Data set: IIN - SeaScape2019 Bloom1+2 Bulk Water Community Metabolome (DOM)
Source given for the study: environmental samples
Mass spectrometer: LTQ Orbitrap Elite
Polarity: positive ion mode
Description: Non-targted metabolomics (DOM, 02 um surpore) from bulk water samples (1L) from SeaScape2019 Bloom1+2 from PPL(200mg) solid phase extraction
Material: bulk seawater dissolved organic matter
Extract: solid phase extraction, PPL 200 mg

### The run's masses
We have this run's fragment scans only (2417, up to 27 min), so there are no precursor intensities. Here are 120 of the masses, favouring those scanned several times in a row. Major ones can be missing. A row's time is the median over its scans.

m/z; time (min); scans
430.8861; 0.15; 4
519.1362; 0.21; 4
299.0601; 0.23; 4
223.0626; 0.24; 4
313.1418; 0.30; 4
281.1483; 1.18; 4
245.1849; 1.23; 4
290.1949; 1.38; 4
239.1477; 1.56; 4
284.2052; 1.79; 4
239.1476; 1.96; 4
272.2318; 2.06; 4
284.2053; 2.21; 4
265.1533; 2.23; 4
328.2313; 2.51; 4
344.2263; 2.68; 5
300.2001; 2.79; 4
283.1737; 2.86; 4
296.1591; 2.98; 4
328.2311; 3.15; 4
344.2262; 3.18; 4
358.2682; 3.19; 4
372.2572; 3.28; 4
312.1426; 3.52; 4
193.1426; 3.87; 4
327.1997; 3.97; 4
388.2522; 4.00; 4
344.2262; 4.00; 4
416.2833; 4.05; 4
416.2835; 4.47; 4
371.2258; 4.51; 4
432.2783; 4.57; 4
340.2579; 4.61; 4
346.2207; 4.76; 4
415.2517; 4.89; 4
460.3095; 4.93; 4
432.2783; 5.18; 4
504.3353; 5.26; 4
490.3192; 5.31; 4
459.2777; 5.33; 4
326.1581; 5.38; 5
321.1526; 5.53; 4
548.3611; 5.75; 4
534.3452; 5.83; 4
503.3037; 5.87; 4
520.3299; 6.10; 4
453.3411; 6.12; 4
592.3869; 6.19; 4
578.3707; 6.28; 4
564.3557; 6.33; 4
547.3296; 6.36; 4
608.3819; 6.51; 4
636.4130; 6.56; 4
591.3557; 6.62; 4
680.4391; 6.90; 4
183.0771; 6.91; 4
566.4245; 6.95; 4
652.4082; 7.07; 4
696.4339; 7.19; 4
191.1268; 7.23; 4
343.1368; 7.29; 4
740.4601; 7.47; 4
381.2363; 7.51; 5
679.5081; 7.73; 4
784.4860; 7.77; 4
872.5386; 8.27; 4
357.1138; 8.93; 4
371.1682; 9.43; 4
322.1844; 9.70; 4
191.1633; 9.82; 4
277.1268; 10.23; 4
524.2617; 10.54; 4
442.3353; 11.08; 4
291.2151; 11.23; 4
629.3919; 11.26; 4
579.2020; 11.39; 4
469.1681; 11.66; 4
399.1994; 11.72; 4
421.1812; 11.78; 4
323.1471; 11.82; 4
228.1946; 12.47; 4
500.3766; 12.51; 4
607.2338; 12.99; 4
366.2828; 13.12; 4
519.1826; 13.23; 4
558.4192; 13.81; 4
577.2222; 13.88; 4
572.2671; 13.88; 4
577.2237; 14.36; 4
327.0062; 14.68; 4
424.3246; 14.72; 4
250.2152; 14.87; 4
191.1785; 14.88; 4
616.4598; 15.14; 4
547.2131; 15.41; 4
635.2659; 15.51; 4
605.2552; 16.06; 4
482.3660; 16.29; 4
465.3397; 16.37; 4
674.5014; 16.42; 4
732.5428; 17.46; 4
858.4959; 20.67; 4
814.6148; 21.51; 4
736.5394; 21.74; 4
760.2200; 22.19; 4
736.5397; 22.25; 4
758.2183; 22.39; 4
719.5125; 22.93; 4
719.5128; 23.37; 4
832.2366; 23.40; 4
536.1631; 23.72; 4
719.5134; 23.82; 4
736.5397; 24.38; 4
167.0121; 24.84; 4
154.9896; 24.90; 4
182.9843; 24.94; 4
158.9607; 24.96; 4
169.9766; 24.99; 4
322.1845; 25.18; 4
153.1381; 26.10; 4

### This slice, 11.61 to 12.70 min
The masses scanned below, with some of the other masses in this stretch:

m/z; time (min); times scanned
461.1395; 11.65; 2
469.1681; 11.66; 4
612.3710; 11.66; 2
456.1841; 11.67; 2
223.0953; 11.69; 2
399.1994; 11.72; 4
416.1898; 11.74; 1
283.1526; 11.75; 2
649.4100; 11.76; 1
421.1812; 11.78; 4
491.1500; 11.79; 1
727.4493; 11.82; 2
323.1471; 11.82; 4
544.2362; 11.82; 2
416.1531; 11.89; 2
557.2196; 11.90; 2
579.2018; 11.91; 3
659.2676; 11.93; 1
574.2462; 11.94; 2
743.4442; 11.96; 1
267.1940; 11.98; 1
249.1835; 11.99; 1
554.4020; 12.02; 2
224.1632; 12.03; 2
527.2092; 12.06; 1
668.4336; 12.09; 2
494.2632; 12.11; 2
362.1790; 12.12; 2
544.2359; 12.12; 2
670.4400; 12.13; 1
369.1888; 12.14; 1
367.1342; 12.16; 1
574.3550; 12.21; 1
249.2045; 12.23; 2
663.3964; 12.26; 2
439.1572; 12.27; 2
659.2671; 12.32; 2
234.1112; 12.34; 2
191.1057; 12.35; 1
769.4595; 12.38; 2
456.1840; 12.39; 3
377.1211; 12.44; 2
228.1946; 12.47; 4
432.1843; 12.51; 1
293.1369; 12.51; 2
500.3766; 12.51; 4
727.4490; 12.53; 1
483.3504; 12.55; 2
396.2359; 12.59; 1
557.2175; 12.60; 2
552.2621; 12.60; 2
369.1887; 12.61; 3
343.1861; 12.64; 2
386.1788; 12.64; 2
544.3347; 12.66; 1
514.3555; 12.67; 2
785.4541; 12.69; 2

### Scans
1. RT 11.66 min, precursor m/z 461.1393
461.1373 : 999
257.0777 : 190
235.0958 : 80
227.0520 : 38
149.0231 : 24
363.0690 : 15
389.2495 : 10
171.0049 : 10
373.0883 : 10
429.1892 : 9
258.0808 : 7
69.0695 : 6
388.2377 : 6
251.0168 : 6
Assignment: No confident formula. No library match.

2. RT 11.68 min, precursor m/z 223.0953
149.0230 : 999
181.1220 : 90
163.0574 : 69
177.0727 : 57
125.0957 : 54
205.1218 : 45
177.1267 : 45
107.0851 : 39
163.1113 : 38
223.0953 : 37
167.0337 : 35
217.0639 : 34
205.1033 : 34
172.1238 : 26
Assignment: Tentatively Monobutyl phthalate, CCCCOC(=O)c1ccccc1C(=O)O or a related isomer (C12H14O4, [M+H]+).
Candidates for C12H14O4 [M+H]+, with the chance of each:
- Monobutyl phthalate, CCCCOC(=O)c1ccccc1C(=O)O (0.36)
- Diethyl phthalate, CCOC(=O)c1ccccc1C(=O)OCC (0.11)
- not listed (0.53)
Assigned peaks:
- 223.0953: C12H15O4+ (precursor)
- 149.0230: C8H5O3+ (C4H10O lost)
- 125.0957: C8H13O+ (C4H2O3 lost)

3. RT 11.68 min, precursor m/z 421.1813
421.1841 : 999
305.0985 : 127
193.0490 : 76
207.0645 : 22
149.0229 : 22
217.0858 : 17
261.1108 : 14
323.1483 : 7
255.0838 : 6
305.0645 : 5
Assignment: Likely formula C20H30O8 ([M+Na]+, ion C20H30NaO8+).
Candidates for C20H30O8 [M+Na]+, with the chance of each:
- bis[2-(2-ethoxyethoxy)ethyl] benzene-1,2-dicarboxylate, CCOCCOCCOC(=O)c1ccccc1C(=O)OCCOCCOCC (0.17)
- bis[2-(2-ethoxyethoxy)ethyl] benzene-1,3-dicarboxylate, CCOCCOCCOC(=O)c1cccc(C(=O)OCCOCCOCC)c1 (0.09)
- bis[2-(2-ethoxyethoxy)ethyl] benzene-1,4-dicarboxylate, CCOCCOCCOC(=O)c1ccc(C(=O)OCCOCCOCC)cc1 (0.08)
- bis[1-(1-ethoxyethoxy)ethyl] benzene-1,4-dicarboxylate, CCOC(C)OC(C)OC(=O)c1ccc(C(=O)OC(C)OC(C)OCC)cc1 (0.05)
- bis[2,2-bis(hydroxymethyl)butyl] benzene-1,4-dicarboxylate, CCC(CO)(CO)COC(=O)c1ccc(C(=O)OCC(CC)(CO)CO)cc1 (0.04)
- not listed (0.57)
Assigned peaks:
- 421.1841: C20H30NaO8+ (precursor)
- 323.1483: C17H23O6+ (C3H7NaO2 lost)
- 305.0985: C14H18NaO6+
- 261.1108: C15H17O4+
- 255.0838: C10H16NaO6+
- 217.0858: C13H13O3+
- 207.0645: C11H11O4+
- 193.0490: C10H9O4+
- 149.0229: C8H5O3+

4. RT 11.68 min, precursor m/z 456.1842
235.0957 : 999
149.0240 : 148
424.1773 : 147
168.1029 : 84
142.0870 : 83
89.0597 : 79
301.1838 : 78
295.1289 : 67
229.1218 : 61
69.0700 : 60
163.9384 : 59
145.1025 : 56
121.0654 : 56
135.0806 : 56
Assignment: Likely formula C21H26O10 ([M+NH4]+, ion C21H30NO10+). This ion alone may not settle the call.
Assigned peaks:
- 235.0957: C13H15O4+
- 229.1218: C15H17O2+
- 135.0806: C9H11O+
- 89.0597: C4H9O2+
- 69.0700: C5H9+

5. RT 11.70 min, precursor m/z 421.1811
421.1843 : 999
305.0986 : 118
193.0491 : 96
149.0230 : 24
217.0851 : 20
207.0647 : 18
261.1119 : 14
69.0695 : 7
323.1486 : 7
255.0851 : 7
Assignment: Likely formula C20H30O8 ([M+Na]+, ion C20H30NaO8+). A better scan would help confirm this.
Candidates for C20H30O8 [M+Na]+, with the chance of each:
- bis[2-(2-ethoxyethoxy)ethyl] benzene-1,2-dicarboxylate, CCOCCOCCOC(=O)c1ccccc1C(=O)OCCOCCOCC (0.14)
- bis[2-(2-ethoxyethoxy)ethyl] benzene-1,3-dicarboxylate, CCOCCOCCOC(=O)c1cccc(C(=O)OCCOCCOCC)c1 (0.07)
- bis[2-(2-ethoxyethoxy)ethyl] benzene-1,4-dicarboxylate, CCOCCOCCOC(=O)c1ccc(C(=O)OCCOCCOCC)cc1 (0.07)
- bis[1-(1-ethoxyethoxy)ethyl] benzene-1,4-dicarboxylate, CCOC(C)OC(C)OC(=O)c1ccc(C(=O)OC(C)OC(C)OCC)cc1 (0.04)
- bis[2,2-bis(hydroxymethyl)butyl] benzene-1,4-dicarboxylate, CCC(CO)(CO)COC(=O)c1ccc(C(=O)OCC(CC)(CO)CO)cc1 (0.03)
- not listed (0.65)
Assigned peaks:
- 421.1843: C20H30NaO8+ (precursor)
- 323.1486: C17H23O6+ (C3H7NaO2 lost)
- 305.0986: C14H18NaO6+
- 261.1119: C15H17O4+
- 255.0851: C12H15O6+
- 217.0851: C13H13O3+
- 207.0647: C11H11O4+
- 193.0491: C10H9O4+
- 149.0230: C8H5O3+
- 69.0695: C5H9+

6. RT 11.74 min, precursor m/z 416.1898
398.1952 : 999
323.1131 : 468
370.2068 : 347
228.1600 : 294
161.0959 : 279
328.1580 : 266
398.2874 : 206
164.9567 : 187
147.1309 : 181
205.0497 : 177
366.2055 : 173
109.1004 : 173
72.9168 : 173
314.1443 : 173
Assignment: Ion formula C19H30NO9+; adduct and structure open. A better scan would help confirm this.

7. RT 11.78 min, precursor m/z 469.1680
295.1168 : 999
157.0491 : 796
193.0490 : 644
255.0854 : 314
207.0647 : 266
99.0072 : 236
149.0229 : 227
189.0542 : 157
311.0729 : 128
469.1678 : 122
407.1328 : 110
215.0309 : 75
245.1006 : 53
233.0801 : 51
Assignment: Likely formula C22H28O11 ([M+H]+, ion C22H29O11+).
Assigned peaks:
- 469.1678: C22H29O11+ (precursor)
- 407.1328: C20H23O9+ (C2H6O2 lost)
- 295.1168: C15H19O6+
- 255.0854: C12H15O6+
- 245.1006: C11H17O6+
- 233.0801: C13H13O4+
- 207.0647: C11H11O4+
- 193.0490: C10H9O4+
- 189.0542: C11H9O3+
- 157.0491: C7H9O4+
- 149.0229: C8H5O3+
- 99.0072: C4H3O3+

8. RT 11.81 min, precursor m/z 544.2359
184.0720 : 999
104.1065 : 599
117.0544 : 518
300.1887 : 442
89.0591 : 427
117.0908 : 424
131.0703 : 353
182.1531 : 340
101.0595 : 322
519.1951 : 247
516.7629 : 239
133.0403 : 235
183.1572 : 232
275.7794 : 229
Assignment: Low-mass fragments fit 117.0908 C6H13O2+, 117.0544 C5H9O3+, 104.1065 C5H14NO+, 101.0595 C5H9O2+, 89.0591 C4H9O2+. Possible markers: 104.1065 (choline), 89.0591 (polyethylene glycol unit). No confident formula. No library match.

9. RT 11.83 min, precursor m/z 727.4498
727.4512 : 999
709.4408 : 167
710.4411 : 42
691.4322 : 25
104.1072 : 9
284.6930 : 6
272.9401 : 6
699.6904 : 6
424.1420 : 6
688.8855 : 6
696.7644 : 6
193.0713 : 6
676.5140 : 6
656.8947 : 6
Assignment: Likely formula C41H62N2O9 ([M+H]+, ion C41H63N2O9+). A better scan would help confirm this.
Assigned peaks:
- 727.4512: C41H63N2O9+ (precursor)
- 709.4408: C41H61N2O8+ (H2O lost)
- 104.1072: C5H14NO+

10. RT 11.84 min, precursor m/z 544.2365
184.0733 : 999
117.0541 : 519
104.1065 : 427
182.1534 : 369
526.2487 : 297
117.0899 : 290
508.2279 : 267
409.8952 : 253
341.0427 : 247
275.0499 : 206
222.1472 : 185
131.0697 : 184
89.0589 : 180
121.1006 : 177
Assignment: Low-mass fragments fit 131.0697 C6H11O3+, 121.1006 C9H13+, 117.0541 C5H9O3+, 104.1065 C5H14NO+, 89.0589 C4H9O2+. Possible markers: 104.1065 (choline), 89.0589 (polyethylene glycol unit). No confident formula. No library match.

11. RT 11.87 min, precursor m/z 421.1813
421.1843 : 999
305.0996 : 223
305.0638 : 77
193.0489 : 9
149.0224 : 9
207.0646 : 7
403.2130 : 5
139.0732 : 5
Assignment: Likely formula C20H30O8 ([M+Na]+, ion C20H30NaO8+).

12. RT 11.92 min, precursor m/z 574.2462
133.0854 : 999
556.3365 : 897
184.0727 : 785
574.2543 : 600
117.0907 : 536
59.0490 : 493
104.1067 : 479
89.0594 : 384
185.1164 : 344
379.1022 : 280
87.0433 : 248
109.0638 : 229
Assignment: Low-mass fragments fit 133.0854 C6H13O3+, 117.0907 C6H13O2+, 104.1067 C5H14NO+, 89.0594 C4H9O2+, 87.0433 C4H7O2+, 59.0490 C3H7O+. Possible markers: 133.0854 (polyethylene glycol unit), 104.1067 (choline), 89.0594 (polyethylene glycol unit). No confident formula. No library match.

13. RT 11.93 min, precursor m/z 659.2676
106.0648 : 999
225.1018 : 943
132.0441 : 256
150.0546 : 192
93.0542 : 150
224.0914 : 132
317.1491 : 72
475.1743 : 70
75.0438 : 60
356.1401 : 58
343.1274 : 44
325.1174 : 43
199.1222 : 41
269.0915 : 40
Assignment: Likely formula C35H38N4O9 ([M+H]+, ion C35H39N4O9+).
Candidates for C35H38N4O9 [M+H]+, with the chance of each:
- O=C(Nc1ccc(Cc2ccc(NC(=O)OCC(O)CO)cc2)cc1)Nc1ccc(Cc2ccc(NC(=O)OCC(O)CO)cc2)cc1 (in silico) (0.20)
- not listed (0.80)
Assigned peaks:
- 475.1743: C28H27O7+
- 343.1274: C18H19N2O5+
- 325.1174: C18H17N2O4+
- 317.1491: C17H21N2O4+
- 225.1018: C14H13N2O+
- 224.0914: C11H14NO4+
- 199.1222: C13H15N2+
- 150.0546: C8H8NO2+
- 132.0441: C8H6NO+
- 106.0648: C7H8N+
- 93.0542: C3H9O3+
- 75.0438: C3H7O2+

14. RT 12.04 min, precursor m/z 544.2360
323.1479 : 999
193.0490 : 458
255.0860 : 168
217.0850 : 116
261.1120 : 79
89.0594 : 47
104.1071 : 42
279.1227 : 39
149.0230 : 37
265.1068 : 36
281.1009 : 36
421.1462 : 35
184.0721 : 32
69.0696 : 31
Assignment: Likely formula C25H34O12 ([M+NH4]+, ion C25H38NO12+).
Assigned peaks:
- 323.1479: C17H23O6+
- 261.1120: C15H17O4+
- 255.0860: C12H15O6+
- 217.0850: C13H13O3+
- 193.0490: C10H9O4+
- 89.0594: C4H9O2+

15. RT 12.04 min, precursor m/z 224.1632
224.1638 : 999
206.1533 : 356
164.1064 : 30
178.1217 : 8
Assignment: Likely formula C13H21NO2 ([M+H]+, ion C13H22NO2+).
Assigned peaks:
- 224.1638: C13H22NO2+ (precursor)
- 206.1533: C13H20NO+ (H2O lost)
- 164.1064: C10H14NO+ (C3H8O lost)

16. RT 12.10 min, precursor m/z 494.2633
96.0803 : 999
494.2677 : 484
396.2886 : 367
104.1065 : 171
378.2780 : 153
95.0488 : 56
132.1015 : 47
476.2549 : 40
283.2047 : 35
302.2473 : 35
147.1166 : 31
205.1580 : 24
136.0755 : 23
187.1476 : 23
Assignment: Neutral losses: H3PO4 to 396.2886. Tentative formulas, best first: C26H41NO6P+, score 0.81. The first would be C26H40NO6P as [M+H]+. If C26H41NO6P+: fragments: 476.2549 C26H39NO5P+, 396.2886 C26H38NO2+, 132.1015 C6H14NO2+, 104.1065 C5H14NO+, 96.0803 C6H10N+, 95.0488 C6H7O+. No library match.

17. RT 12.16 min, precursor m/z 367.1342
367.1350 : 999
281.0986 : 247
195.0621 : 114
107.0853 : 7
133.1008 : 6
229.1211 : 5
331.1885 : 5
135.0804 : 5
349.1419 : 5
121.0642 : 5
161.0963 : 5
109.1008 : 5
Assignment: [M+Na]+ of C16H24O8; best candidate, uncertain: CC1CC(=O)OC(C)CC(=O)OC(C)CC(=O)OC(C)CC(=O)O1.
Candidates for C16H24O8 [M+Na]+, with the chance of each:
- CC1CC(=O)OC(C)CC(=O)OC(C)CC(=O)OC(C)CC(=O)O1 (0.69)
- not listed (0.31)
Assigned peaks:
- 367.1350: C16H24NaO8+ (precursor)
- 281.0986: C12H18NaO6+ (C4H6O2 lost)
- 195.0621: C8H12NaO4+

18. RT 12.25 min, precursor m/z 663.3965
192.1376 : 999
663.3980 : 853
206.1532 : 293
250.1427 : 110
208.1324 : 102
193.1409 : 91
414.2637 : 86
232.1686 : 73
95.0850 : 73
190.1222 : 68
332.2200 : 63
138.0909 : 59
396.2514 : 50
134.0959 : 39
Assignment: Tentative formulas, best first: C39H55N2O7+, score 0.60. The first would be C39H54N2O7 as [M+H]+. If C39H55N2O7+: assigned ions: 414.2637 C25H36NO4+, 396.2514 C25H34NO3+, 332.2200 C20H30NO3+, 250.1427 C14H20NO3+, 232.1686 C15H22NO+, 208.1324 C12H18NO2+, 206.1532 C13H20NO+, 192.1376 C12H18NO+, 190.1222 C12H16NO+, 138.0909 C8H12NO+, 95.0850 C7H11+. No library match.

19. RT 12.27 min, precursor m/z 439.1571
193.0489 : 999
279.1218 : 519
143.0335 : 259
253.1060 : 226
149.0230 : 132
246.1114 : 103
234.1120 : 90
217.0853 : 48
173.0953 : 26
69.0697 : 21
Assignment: Likely formula C21H26O10 ([M+H]+, ion C21H27O10+).
Assigned peaks:
- 279.1218: C15H19O5+
- 253.1060: C13H17O5+
- 217.0853: C13H13O3+
- 193.0489: C10H9O4+
- 149.0230: C8H5O3+
- 143.0335: C6H7O4+

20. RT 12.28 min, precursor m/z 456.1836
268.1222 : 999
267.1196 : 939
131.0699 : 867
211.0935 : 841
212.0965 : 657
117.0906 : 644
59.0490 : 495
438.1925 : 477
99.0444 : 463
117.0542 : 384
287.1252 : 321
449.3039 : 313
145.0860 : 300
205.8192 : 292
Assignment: Ion formula C21H30NO10+; adduct and structure open. A better scan would help confirm this.

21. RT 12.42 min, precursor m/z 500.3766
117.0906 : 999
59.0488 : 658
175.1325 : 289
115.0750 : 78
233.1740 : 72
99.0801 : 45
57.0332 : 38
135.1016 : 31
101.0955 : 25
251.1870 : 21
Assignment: [M+NH4]+ of C24H50O9, probably PPG (8), CC(O)COC(C)COC(C)COC(C)COC(C)COC(C)COC(C)COC(C)CO. Likely class: Organooxygen compounds.
Candidates for C24H50O9 [M+NH4]+, with the chance of each:
- PPG (8), CC(O)COC(C)COC(C)COC(C)COC(C)COC(C)COC(C)COC(C)CO (0.72)
- CC(O)COC(C)COC(C)COC(C)COCC(C)OCC(C)OCC(C)OCC(C)O (0.06)
- not listed (0.22)
Assigned peaks:
- 233.1740: C12H25O4+
- 175.1325: C9H19O3+
- 117.0906: C6H13O2+
- 115.0750: C6H11O2+
- 99.0801: C6H11O+
- 59.0488: C3H7O+

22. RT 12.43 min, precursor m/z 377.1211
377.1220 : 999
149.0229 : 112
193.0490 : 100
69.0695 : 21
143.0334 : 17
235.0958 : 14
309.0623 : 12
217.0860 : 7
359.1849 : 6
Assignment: Likely formula C19H20O8 ([M+H]+, ion C19H21O8+).
Assigned peaks:
- 377.1220: C19H21O8+ (precursor)
- 235.0958: C13H15O4+
- 217.0860: C13H13O3+
- 193.0490: C10H9O4+
- 149.0229: C8H5O3+
- 143.0334: C6H7O4+
- 69.0695: C5H9+

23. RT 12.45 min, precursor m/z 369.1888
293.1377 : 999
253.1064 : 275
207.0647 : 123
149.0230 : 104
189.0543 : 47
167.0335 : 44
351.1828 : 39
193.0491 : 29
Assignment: Likely formula C19H28O7 ([M+H]+, ion C19H29O7+).
Assigned peaks:
- 293.1377: C16H21O5+ (C3H8O2 lost)
- 253.1064: C13H17O5+
- 207.0647: C11H11O4+
- 189.0543: C11H9O3+
- 167.0335: C8H7O4+
- 149.0230: C8H5O3+

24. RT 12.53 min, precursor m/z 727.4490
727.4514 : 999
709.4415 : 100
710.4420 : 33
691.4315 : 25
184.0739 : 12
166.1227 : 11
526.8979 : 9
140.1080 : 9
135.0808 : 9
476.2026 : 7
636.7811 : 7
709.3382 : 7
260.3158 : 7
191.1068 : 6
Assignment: Likely formula C41H62N2O9 ([M+H]+, ion C41H63N2O9+). A better scan would help confirm this.
Assigned peaks:
- 727.4514: C41H63N2O9+ (precursor)
- 709.4415: C41H61N2O8+ (H2O lost)
- 191.1068: C12H15O2+
- 166.1227: C10H16NO+
- 135.0808: C9H11O+

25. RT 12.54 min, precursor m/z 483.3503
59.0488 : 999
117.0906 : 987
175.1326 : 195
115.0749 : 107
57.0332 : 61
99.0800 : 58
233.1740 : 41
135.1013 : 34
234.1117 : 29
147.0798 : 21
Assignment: Elutes with scan 21, and the two masses fit one molecule, C24H50O9, as [M+NH4]+ there and [M+H]+ here. Neutral formula C24H50O9 ([M+H]+); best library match PPG (8), SMILES CC(O)COC(C)COC(C)COC(C)COC(C)COC(C)COC(C)COC(C)CO.
Assigned peaks:
- 233.1740: C12H25O4+
- 175.1326: C9H19O3+
- 117.0906: C6H13O2+
- 115.0749: C6H11O2+
- 99.0800: C6H11O+
- 59.0488: C3H7O+
- 57.0332: C3H5O+

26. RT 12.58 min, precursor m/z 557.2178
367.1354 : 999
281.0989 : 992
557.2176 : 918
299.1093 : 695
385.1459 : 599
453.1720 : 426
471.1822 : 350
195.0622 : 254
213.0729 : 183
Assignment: [M+Na]+ of C24H38O13, probably CC(O)CC(=O)OC(C)CC(=O)OC(C)CC(=O)OC(C)CC(=O)OC(C)CC(=O)OC(C)CC(=O)O. Likely class: Carboxylic acids and derivatives.
Candidates for C24H38O13 [M+Na]+, with the chance of each:
- CC(O)CC(=O)OC(C)CC(=O)OC(C)CC(=O)OC(C)CC(=O)OC(C)CC(=O)OC(C)CC(=O)O (0.79)
- not listed (0.21)
Assigned peaks:
- 557.2176: C24H38NaO13+ (precursor)
- 471.1822: C20H32NaO11+ (C4H6O2 lost)
- 453.1720: C20H30NaO10+
- 385.1459: C16H26NaO9+
- 367.1354: C16H24NaO8+
- 299.1093: C12H20NaO7+
- 281.0989: C12H18NaO6+
- 213.0729: C8H14NaO5+
- 195.0622: C8H12NaO4+

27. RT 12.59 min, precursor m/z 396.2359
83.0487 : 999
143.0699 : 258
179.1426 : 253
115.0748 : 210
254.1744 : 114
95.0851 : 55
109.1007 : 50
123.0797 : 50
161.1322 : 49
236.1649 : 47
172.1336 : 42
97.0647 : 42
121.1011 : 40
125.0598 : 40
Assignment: Ion formula probably C21H34NO6+.
Assigned peaks:
- 254.1744: C14H24NO3+
- 179.1426: C12H19O+
- 161.1322: C12H17+
- 143.0699: C7H11O3+
- 125.0598: C7H9O2+
- 123.0797: C8H11O+
- 121.1011: C9H13+
- 115.0748: C6H11O2+
- 109.1007: C8H13+
- 97.0647: C6H9O+
- 95.0851: C7H11+
- 83.0487: C5H7O+

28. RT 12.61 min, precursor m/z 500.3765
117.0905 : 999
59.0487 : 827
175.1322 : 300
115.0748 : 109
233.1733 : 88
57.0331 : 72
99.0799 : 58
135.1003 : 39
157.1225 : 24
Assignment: [M+NH4]+ of C24H50O9, probably PPG (8), CC(O)COC(C)COC(C)COC(C)COC(C)COC(C)COC(C)COC(C)CO. Likely class: Organooxygen compounds.
Candidates for C24H50O9 [M+NH4]+, with the chance of each:
- PPG (8), CC(O)COC(C)COC(C)COC(C)COC(C)COC(C)COC(C)COC(C)CO (0.72)
- CC(O)COC(C)COC(C)COC(C)COCC(C)OCC(C)OCC(C)OCC(C)O (0.06)
- not listed (0.22)
Assigned peaks:
- 233.1733: C12H25O4+
- 175.1322: C9H19O3+
- 117.0905: C6H13O2+
- 115.0748: C6H11O2+
- 99.0799: C6H11O+
- 59.0487: C3H7O+
- 57.0331: C3H5O+

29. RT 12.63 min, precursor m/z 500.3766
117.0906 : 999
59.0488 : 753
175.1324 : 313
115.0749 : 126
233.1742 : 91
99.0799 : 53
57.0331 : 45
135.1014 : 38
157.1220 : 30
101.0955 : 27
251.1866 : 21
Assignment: [M+NH4]+ of C24H50O9, probably PPG (8), CC(O)COC(C)COC(C)COC(C)COC(C)COC(C)COC(C)COC(C)CO.
Candidates for C24H50O9 [M+NH4]+, with the chance of each:
- PPG (8), CC(O)COC(C)COC(C)COC(C)COC(C)COC(C)COC(C)COC(C)CO (0.72)
- CC(O)COC(C)COC(C)COC(C)COCC(C)OCC(C)OCC(C)OCC(C)O (0.06)
- not listed (0.22)
Assigned peaks:
- 233.1742: C12H25O4+
- 175.1324: C9H19O3+
- 117.0906: C6H13O2+
- 115.0749: C6H11O2+
- 99.0799: C6H11O+
- 59.0488: C3H7O+
- 57.0331: C3H5O+

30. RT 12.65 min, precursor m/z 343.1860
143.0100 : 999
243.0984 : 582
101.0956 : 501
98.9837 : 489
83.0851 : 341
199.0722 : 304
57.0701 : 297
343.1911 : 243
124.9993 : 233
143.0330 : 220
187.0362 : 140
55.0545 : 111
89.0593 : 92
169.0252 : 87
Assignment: Likely formula C14H31O7P ([M+H]+, ion C14H32O7P+).
Assigned peaks:
- 243.0984: C8H20O6P+
- 199.0722: C6H16O5P+
- 187.0362: C4H12O6P+
- 169.0252: C4H10O5P+
- 143.0330: C6H7O4+
- 143.0100: C2H8O5P+
- 124.9993: C2H6O4P+
- 101.0956: C6H13O+
- 98.9837: H4O4P+
- 89.0593: C4H9O2+
- 83.0851: C6H11+
- 57.0701: C4H9+
- 55.0545: C4H7+

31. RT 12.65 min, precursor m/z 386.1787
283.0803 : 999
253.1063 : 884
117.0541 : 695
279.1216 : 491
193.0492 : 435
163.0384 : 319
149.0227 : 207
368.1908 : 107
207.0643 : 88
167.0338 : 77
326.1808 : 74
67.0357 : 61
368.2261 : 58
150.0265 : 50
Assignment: Likely formula C18H24O8 ([M+NH4]+, ion C18H28NO8+).
Assigned peaks:
- 283.0803: C13H15O7+
- 279.1216: C15H19O5+
- 253.1063: C13H17O5+
- 207.0643: C11H11O4+
- 193.0492: C10H9O4+
- 167.0338: C8H7O4+
- 163.0384: C9H7O3+
- 149.0227: C8H5O3+
- 117.0541: C5H9O3+

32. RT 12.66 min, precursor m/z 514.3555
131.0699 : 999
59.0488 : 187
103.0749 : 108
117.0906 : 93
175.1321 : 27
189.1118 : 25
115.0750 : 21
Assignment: Likely formula C24H48O10 ([M+NH4]+, ion C24H52NO10+).
Candidates for C24H48O10 [M+NH4]+, with the chance of each:
- CC(O)COC(C)COC(C)COC(C)COC(C)COC(C)COC(C)COC(C)C(=O)O (in silico) (0.16)
- CC(O)COC(C)COC(C)COC(C)C(=O)OC(C)COC(C)COC(C)COC(C)CO (0.08)
- CC(O)COC(C)COC(C)COC(C)COC(C)COC(C)COC(C)COCCC(=O)O (0.04)
- not listed (0.72)
Assigned peaks:
- 131.0699: C6H11O3+
- 117.0906: C6H13O2+
- 103.0749: C5H11O2+
- 59.0488: C3H7O+

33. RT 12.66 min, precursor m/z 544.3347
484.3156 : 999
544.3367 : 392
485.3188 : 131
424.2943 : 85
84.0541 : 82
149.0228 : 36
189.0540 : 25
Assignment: Likely formula C30H45N3O6 ([M+H]+, ion C30H46N3O6+). A better scan would help confirm this.
Assigned peaks:
- 544.3367: C30H46N3O6+ (precursor)
- 484.3156: C28H42N3O4+ (C2H4O2 lost)
- 424.2943: C26H38N3O2+

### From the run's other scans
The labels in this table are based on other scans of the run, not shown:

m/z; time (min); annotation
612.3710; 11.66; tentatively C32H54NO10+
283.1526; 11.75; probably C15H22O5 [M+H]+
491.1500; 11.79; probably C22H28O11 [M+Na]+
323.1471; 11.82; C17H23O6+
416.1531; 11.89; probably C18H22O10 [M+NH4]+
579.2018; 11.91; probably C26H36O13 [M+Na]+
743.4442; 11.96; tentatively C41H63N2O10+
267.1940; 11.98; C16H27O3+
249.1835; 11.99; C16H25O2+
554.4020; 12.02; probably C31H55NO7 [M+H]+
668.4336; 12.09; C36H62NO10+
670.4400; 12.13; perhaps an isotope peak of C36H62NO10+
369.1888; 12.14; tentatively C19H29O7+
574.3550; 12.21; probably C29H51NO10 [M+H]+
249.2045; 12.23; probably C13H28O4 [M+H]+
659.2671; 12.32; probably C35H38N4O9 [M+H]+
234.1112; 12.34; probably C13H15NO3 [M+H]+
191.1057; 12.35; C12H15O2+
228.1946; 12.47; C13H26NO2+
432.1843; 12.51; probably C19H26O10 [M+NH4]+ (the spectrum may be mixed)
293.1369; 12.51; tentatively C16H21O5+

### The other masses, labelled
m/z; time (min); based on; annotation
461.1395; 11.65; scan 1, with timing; probably [M+Na]+ of the molecule that gives 456.1841 (C21H26O10)
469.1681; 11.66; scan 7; probably C22H28O11 [M+H]+
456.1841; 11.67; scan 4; probably C21H26O10 [M+NH4]+
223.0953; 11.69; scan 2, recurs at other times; tentatively Monobutyl phthalate or an isomer, C12H14O4 [M+H]+, usually a lab contaminant (perhaps background, or a peak's tail)
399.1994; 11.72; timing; probably [M+H]+ of the molecule that gives 421.1812 (C20H30O8)
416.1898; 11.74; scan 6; probably C19H30NO9+
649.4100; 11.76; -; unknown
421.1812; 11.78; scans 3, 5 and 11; probably C20H30O8 [M+Na]+
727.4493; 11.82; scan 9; probably C41H62N2O9 [M+H]+
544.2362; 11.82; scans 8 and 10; unknown
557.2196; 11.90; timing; probably [M+H]+ of the molecule that gives 579.2018 (C26H36O13)
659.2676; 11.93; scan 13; probably C35H38N4O9 [M+H]+
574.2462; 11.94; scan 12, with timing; probably [M+NH4]+ of the molecule that gives 579.2018 (C26H36O13)
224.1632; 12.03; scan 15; probably C13H21NO2 [M+H]+
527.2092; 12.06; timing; probably [M+H]+ of the molecule that gives 544.2359 (C25H34O12)
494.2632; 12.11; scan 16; unknown
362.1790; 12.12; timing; probably [M+NH4]+ of the molecule that gives 367.1342 (tentatively CC1CC(=O)OC(C)CC(=O)OC(C)CC(=O)OC(C)CC(=O)O1)
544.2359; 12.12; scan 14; probably C25H34O12 [M+NH4]+
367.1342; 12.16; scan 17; tentatively CC1CC(=O)OC(C)CC(=O)OC(C)CC(=O)OC(C)CC(=O)O1, C16H24O8 [M+Na]+
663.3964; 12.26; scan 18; unknown
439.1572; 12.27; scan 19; probably C21H26O10 [M+H]+
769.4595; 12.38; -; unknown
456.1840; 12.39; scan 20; probably C21H30NO10+
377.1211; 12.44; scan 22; probably C19H20O8 [M+H]+
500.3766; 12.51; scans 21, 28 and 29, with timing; probably [M+NH4]+ of the molecule that gives 483.3504 (putatively PPG (8)), usually a lab contaminant
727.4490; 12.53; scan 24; probably C41H62N2O9 [M+H]+
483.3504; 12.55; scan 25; putatively PPG (8), C24H50O9 [M+H]+, usually a lab contaminant
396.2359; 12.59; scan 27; tentatively C21H34NO6+
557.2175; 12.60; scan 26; likely CC(O)CC(=O)OC(C)CC(=O)OC(C)CC(=O)OC(C)CC(=O)OC(C)CC(=O)OC(C)CC(=O)O, C24H38O13 [M+Na]+, usually a lab contaminant
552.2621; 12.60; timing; probably [M+NH4]+ of the molecule that gives 557.2175 (C24H38O13), usually a lab contaminant
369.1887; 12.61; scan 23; probably C19H28O7 [M+H]+
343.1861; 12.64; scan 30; probably C14H31O7P [M+H]+
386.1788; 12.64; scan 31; probably C18H24O8 [M+NH4]+
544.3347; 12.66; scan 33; probably C30H45N3O6 [M+H]+
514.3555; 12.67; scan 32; probably C24H48O10 [M+NH4]+
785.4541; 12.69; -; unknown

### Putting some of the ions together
- At 11.67 min, 2 masses probably come from one molecule, C21H26O10: 456.1841 [M+NH4]+ and 461.1395 [M+Na]+.
- At 11.78 min, 2 masses probably come from one molecule, C20H30O8: 421.1812 [M+Na]+ and 399.1994 [M+H]+.
- At 11.91 min, 3 masses probably come from one molecule, C26H36O13: 579.2018 [M+Na]+, 557.2196 [M+H]+ and 574.2462 [M+NH4]+.
- At 12.12 min, 2 masses probably come from one molecule, C25H34O12: 544.2359 [M+NH4]+ and 527.2092 [M+H]+.
- At 12.16 min, 2 masses probably come from one molecule, tentatively CC1CC(=O)OC(C)CC(=O)OC(C)CC(=O)OC(C)CC(=O)O1 (C16H24O8): 367.1342 [M+Na]+ and 362.1790 [M+NH4]+.
- At 12.55 min, 2 masses probably come from one molecule, putatively PPG (8) (C24H50O9), usually a lab contaminant: 483.3504 [M+H]+ and 500.3766 [M+NH4]+.
- At 12.60 min, 2 masses probably come from one molecule, likely CC(O)CC(=O)OC(C)CC(=O)OC(C)CC(=O)OC(C)CC(=O)OC(C)CC(=O)OC(C)CC(=O)O (C24H38O13), usually a lab contaminant: 557.2175 [M+Na]+ and 552.2621 [M+NH4]+.